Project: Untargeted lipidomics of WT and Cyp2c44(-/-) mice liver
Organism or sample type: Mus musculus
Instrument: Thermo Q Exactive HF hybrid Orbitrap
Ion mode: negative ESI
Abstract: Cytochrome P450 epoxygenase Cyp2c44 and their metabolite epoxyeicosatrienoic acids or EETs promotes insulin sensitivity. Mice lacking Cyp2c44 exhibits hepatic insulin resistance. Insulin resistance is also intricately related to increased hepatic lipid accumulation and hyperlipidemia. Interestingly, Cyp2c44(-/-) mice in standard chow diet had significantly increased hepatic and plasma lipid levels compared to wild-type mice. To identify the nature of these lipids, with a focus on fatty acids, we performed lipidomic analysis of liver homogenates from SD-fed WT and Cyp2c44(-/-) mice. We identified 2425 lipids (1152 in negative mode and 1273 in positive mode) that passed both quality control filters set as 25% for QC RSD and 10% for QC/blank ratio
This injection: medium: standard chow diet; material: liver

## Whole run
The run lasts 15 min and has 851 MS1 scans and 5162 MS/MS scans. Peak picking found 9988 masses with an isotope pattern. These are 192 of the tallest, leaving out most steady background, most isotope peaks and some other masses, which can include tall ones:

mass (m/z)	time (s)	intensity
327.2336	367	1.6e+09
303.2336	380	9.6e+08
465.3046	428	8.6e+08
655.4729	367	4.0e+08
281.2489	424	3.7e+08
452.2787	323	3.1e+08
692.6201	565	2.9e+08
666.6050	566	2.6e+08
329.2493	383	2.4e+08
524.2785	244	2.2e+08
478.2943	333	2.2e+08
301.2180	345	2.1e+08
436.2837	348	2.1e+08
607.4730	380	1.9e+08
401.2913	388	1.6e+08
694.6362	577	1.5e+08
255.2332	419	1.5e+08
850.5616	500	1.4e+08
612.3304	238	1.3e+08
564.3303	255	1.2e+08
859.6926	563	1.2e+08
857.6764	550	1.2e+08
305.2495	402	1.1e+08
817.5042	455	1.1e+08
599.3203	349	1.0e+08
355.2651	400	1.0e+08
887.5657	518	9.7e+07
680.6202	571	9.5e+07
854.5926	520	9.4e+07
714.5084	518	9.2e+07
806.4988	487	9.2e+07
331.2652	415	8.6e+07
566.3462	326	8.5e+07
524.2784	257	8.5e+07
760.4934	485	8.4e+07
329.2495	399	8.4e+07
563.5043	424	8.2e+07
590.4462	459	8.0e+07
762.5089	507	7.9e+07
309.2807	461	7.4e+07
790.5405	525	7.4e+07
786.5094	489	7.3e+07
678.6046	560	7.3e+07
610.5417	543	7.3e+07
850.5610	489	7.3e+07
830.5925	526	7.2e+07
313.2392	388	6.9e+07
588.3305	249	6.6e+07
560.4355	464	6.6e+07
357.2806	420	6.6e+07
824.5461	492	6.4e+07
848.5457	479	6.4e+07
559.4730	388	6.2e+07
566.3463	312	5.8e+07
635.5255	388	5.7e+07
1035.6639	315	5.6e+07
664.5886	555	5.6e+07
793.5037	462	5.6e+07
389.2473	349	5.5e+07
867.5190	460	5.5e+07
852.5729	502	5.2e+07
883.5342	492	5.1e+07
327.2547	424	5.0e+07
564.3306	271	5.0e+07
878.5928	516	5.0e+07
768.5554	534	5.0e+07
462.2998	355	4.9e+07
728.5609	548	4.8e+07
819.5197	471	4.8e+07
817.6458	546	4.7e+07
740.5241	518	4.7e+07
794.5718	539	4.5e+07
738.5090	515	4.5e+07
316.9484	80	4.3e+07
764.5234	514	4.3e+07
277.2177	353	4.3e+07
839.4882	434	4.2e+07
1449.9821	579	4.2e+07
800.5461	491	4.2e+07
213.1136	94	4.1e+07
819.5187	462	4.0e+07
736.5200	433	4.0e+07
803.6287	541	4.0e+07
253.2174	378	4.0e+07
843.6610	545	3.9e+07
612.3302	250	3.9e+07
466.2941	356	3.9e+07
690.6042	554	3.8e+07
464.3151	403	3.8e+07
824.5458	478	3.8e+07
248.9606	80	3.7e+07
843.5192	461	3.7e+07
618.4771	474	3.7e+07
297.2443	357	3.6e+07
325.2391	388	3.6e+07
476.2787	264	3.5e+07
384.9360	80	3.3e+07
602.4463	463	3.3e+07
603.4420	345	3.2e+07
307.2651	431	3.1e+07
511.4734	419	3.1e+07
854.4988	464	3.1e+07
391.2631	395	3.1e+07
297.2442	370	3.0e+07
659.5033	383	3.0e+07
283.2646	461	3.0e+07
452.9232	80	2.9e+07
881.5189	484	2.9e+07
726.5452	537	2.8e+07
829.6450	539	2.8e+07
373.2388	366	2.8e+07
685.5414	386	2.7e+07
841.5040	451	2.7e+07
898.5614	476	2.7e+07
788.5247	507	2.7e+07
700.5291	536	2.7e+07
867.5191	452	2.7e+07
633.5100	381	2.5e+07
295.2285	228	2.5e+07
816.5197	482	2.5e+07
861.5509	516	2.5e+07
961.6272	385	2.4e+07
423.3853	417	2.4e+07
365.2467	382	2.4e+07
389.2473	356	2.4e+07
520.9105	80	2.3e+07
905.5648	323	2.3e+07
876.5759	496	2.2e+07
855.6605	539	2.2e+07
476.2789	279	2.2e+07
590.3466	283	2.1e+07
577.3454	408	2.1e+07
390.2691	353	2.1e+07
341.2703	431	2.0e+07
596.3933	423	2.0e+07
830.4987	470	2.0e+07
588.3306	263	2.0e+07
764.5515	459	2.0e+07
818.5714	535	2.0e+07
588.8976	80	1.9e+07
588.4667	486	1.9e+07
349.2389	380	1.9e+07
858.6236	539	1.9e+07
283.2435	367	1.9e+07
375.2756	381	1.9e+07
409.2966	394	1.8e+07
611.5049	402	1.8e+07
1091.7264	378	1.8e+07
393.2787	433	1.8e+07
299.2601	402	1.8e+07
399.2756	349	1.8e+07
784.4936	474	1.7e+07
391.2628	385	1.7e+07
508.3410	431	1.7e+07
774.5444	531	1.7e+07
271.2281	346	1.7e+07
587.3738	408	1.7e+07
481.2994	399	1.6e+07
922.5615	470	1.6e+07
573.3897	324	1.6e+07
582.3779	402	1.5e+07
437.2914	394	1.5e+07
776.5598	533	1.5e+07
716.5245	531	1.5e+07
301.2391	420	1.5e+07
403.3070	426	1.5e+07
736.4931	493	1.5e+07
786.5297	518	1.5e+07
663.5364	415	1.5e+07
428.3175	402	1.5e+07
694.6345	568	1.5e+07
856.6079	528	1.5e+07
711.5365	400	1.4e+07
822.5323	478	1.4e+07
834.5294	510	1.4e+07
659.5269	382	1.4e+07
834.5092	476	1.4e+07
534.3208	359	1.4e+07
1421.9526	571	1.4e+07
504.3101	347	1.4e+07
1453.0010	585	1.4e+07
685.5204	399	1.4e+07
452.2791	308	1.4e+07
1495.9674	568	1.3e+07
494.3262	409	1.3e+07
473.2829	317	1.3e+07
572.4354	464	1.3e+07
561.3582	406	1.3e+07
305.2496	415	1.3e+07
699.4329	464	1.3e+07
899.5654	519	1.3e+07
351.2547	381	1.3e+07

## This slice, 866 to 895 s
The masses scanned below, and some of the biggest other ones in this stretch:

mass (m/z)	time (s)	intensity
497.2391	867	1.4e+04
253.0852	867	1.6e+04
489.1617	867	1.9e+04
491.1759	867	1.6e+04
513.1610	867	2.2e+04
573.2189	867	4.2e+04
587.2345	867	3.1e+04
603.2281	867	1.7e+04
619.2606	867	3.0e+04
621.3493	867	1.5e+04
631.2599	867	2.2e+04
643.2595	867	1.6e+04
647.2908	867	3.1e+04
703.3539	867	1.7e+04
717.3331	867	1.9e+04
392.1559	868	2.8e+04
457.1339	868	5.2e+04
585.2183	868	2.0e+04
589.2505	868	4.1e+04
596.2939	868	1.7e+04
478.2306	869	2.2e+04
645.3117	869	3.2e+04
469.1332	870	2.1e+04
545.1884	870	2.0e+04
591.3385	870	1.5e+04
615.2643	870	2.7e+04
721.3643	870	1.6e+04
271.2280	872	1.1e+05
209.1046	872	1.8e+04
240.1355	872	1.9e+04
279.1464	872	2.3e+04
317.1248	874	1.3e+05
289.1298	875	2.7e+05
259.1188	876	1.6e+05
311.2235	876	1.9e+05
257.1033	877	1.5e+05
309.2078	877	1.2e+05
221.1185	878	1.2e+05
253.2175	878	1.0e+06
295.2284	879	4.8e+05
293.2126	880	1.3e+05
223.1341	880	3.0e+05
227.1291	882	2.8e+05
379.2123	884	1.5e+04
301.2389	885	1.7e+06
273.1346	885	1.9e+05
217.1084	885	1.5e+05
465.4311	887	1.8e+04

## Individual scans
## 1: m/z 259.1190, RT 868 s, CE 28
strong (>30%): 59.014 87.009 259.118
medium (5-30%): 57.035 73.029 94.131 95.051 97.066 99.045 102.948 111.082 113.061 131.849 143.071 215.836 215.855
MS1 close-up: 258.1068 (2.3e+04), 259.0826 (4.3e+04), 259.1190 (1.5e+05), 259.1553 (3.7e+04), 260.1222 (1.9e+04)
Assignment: The ion is C12H19O6-. (p = 1.00).
Fragment ions:
259.118 precursor
143.071 C7H11O3-
113.061 C6H9O2-
111.082 C7H11O-
99.045 C5H7O2-
97.066 C6H9O-
95.051 C6H7O-
87.009 C3H3O3-
73.029 C3H5O2-
59.014 C2H3O2-
57.035 C3H5O-

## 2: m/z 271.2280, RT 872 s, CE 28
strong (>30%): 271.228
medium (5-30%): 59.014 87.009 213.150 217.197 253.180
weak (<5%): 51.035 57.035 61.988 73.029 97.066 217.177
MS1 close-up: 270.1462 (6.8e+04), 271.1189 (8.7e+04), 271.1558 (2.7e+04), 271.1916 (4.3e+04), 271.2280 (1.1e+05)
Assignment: The ion is C16H31O3-. (p = 0.96).
Fragment ions:
271.228 precursor
217.197 C16H25-
213.150 C12H21O3-
97.066 C6H9O-
87.009 C3H3O3-
59.014 C2H3O2-
57.035 C3H5O-

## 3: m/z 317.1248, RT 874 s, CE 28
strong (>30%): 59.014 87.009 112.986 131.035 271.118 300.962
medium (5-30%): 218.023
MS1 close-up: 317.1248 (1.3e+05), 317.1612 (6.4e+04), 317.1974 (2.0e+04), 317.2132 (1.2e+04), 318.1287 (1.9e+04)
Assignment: The ion is C14H21O8-. (p = 0.99).
Fragment ions:
271.118 C13H19O6-
131.035 C5H7O4-
87.009 C3H3O3-
59.014 C2H3O2-

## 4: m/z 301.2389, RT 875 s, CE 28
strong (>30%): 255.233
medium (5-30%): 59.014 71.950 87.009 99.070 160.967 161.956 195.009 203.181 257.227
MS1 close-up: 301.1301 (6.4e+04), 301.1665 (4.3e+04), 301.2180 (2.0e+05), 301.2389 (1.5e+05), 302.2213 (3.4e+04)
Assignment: The ion is C17H33O4-. (p = 1.00).
Fragment ions:
255.233 C16H31O2-
203.181 C15H23-
87.009 C3H3O3-
59.014 C2H3O2-

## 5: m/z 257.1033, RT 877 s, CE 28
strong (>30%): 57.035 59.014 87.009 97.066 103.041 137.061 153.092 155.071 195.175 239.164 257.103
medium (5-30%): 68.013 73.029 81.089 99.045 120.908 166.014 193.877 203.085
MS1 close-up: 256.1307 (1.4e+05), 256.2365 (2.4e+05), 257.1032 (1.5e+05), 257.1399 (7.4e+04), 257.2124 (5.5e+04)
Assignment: The ion is C12H17O6-. (p = 0.99).
Fragment ions:
257.103 precursor
155.071 C8H11O3-
153.092 C9H13O2-
137.061 C8H9O2-
103.041 C4H7O3-
99.045 C5H7O2-
97.066 C6H9O-
87.009 C3H3O3-
73.029 C3H5O2-
59.014 C2H3O2-
57.035 C3H5O-

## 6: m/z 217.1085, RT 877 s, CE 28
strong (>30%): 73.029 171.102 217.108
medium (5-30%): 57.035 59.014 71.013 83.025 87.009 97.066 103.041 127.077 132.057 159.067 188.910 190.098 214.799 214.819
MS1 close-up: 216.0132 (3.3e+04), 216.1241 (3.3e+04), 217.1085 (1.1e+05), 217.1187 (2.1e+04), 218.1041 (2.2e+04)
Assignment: The ion is C10H17O5-. (p = 1.00).
Fragment ions:
217.108 precursor
171.102 C9H15O3-
159.067 C7H11O4-
127.077 C7H11O2-
103.041 C4H7O3-
97.066 C6H9O-
87.009 C3H3O3-
73.029 C3H5O2-
71.013 C3H3O2-
59.014 C2H3O2-
57.035 C3H5O-

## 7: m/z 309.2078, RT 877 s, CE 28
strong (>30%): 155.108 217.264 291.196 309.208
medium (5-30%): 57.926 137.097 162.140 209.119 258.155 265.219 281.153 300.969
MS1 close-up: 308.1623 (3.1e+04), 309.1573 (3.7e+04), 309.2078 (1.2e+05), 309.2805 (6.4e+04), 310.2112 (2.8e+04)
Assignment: The ion is C18H29O4-. (p = 0.96).
Fragment ions:
309.208 precursor
291.196 C18H27O3-
265.219 C17H29O2-
209.119 C12H17O3-
155.108 C9H15O2-
137.097 C9H13O-

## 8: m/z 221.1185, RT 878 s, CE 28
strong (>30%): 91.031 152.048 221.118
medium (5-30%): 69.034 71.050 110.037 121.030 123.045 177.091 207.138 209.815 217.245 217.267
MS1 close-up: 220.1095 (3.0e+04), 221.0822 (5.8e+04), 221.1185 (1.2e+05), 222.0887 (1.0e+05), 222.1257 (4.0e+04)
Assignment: The ion is C13H17O3-. (p = 0.99).
Fragment ions:
221.118 precursor
152.048 C8H8O3-•
123.045 C7H7O2-
121.030 C7H5O2-
110.037 C6H6O2-•
71.050 C4H7O-
69.034 C4H5O-

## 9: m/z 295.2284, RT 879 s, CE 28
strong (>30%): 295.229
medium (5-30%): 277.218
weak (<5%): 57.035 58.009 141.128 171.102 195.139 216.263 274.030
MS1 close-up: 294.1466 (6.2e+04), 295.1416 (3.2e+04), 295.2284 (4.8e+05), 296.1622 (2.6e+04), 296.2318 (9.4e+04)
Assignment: The ion is C18H31O3-. (p = 1.00). Class: Fatty Acyls.
Fragment ions:
295.229 precursor
277.218 C18H29O2-
195.139 C12H19O2-
171.102 C9H15O3-
141.128 C9H17O-
57.035 C3H5O-

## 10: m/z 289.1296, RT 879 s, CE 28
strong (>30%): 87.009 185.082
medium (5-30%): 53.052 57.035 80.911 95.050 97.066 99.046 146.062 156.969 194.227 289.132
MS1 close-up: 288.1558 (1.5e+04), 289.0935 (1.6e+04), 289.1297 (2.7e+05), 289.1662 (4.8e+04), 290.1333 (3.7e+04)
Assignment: The ion is C13H21O7-. (p = 0.97).
Fragment ions:
289.132 precursor
185.082 C9H13O4-
99.046 C5H7O2-
97.066 C6H9O-
95.050 C6H7O-
87.009 C3H3O3-
57.035 C3H5O-

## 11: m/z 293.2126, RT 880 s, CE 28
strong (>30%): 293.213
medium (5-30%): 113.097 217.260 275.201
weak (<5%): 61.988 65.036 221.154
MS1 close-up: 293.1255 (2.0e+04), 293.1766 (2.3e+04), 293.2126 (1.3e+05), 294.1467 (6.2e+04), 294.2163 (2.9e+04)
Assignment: The ion is C18H29O3-.

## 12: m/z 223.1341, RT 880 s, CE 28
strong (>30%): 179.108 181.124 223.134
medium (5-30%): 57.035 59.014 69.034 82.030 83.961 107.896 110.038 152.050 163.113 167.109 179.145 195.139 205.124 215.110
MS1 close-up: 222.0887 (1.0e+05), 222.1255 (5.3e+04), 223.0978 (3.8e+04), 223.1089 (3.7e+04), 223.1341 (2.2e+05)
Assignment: The ion is C13H19O3-. (p = 1.00).
Fragment ions:
223.134 precursor
205.124 C13H17O2-
195.139 C12H19O2-
181.124 C11H17O2-
179.145 C12H19O-
179.108 C11H15O2-
163.113 C11H15O-
110.038 C6H6O2-•
69.034 C4H5O-
59.014 C2H3O2-
57.035 C3H5O-

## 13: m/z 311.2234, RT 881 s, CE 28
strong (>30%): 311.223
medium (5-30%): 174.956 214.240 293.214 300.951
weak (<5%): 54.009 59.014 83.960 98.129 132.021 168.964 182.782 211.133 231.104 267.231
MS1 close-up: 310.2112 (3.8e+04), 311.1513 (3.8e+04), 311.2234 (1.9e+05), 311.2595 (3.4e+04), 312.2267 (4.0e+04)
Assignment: C18H31O4-; most likely C18H32O4 as [M-H]-. No structure assigned.

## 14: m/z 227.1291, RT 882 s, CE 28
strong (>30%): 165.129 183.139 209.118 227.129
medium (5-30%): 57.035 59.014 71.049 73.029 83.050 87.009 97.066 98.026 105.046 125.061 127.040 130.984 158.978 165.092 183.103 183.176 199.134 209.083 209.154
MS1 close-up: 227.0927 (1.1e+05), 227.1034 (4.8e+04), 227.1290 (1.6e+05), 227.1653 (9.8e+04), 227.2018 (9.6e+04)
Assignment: The ion is C12H19O4-. (p = 1.00).
Fragment ions:
227.129 precursor
209.118 C12H17O3-
199.134 C11H19O3-
183.139 C11H19O2-
183.103 C10H15O3-
165.129 C11H17O-
165.092 C10H13O2-
127.040 C6H7O3-
125.061 C7H9O2-
97.066 C6H9O-
87.009 C3H3O3-
83.050 C5H7O-
73.029 C3H5O2-
59.014 C2H3O2-
57.035 C3H5O-

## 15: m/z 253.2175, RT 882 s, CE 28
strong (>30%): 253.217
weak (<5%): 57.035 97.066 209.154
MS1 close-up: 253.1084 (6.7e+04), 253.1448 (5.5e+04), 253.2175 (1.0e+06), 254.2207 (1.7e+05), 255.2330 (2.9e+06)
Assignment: The ion is C16H29O2-. (p = 1.00).
Fragment ions:
253.217 precursor
209.154 C13H21O2-
97.066 C6H9O-
57.035 C3H5O-

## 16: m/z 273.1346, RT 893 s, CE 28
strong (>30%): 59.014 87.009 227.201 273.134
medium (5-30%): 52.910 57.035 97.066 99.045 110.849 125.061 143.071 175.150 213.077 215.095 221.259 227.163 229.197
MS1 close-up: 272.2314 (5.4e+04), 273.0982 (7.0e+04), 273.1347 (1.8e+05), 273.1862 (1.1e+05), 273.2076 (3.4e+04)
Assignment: Ion formula probably C13H21O6-. (p = 0.78) The spectrum may be mixed.
Fragment ions:
273.134 precursor
213.077 C10H13O5-
143.071 C7H11O3-
125.061 C7H9O2-
99.045 C5H7O2-
97.066 C6H9O-
87.009 C3H3O3-
59.014 C2H3O2-
57.035 C3H5O-

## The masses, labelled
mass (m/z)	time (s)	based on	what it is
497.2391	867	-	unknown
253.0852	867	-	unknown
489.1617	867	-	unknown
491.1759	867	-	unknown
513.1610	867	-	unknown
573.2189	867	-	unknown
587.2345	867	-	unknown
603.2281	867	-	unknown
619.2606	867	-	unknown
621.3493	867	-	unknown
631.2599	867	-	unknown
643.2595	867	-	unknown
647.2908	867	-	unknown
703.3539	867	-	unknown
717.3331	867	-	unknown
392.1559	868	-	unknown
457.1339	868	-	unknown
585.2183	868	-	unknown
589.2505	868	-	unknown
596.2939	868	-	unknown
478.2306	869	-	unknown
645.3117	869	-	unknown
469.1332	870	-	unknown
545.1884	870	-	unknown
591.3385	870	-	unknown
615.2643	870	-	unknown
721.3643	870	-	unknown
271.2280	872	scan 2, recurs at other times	C16H31O3- (perhaps background, or a peak's tail)
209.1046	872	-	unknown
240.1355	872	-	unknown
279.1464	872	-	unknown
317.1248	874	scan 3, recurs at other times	C14H21O8- (perhaps background, or a peak's tail)
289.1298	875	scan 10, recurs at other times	C13H21O7- (perhaps background, or a peak's tail)
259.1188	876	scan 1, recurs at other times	C12H19O6- (perhaps background, or a peak's tail)
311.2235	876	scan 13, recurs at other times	probably C18H32O4 [M-H]- (perhaps background, or a peak's tail)
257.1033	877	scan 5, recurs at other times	C12H17O6- (perhaps background, or a peak's tail)
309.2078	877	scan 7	C18H29O4-
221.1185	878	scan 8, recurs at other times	C13H17O3- (perhaps background, or a peak's tail)
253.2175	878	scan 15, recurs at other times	C16H29O2- (perhaps background, or a peak's tail)
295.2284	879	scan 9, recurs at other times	C18H31O3- (perhaps background, or a peak's tail)
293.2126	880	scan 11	probably C18H29O3-
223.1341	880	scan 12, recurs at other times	C13H19O3- (perhaps background, or a peak's tail)
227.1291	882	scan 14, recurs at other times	C12H19O4- (perhaps background, or a peak's tail)
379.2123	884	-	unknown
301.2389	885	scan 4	C17H33O4-
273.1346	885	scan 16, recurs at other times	tentatively C13H21O6- (the spectrum may be mixed) (perhaps background, or a peak's tail)
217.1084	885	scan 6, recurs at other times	C10H17O5- (perhaps background, or a peak's tail)
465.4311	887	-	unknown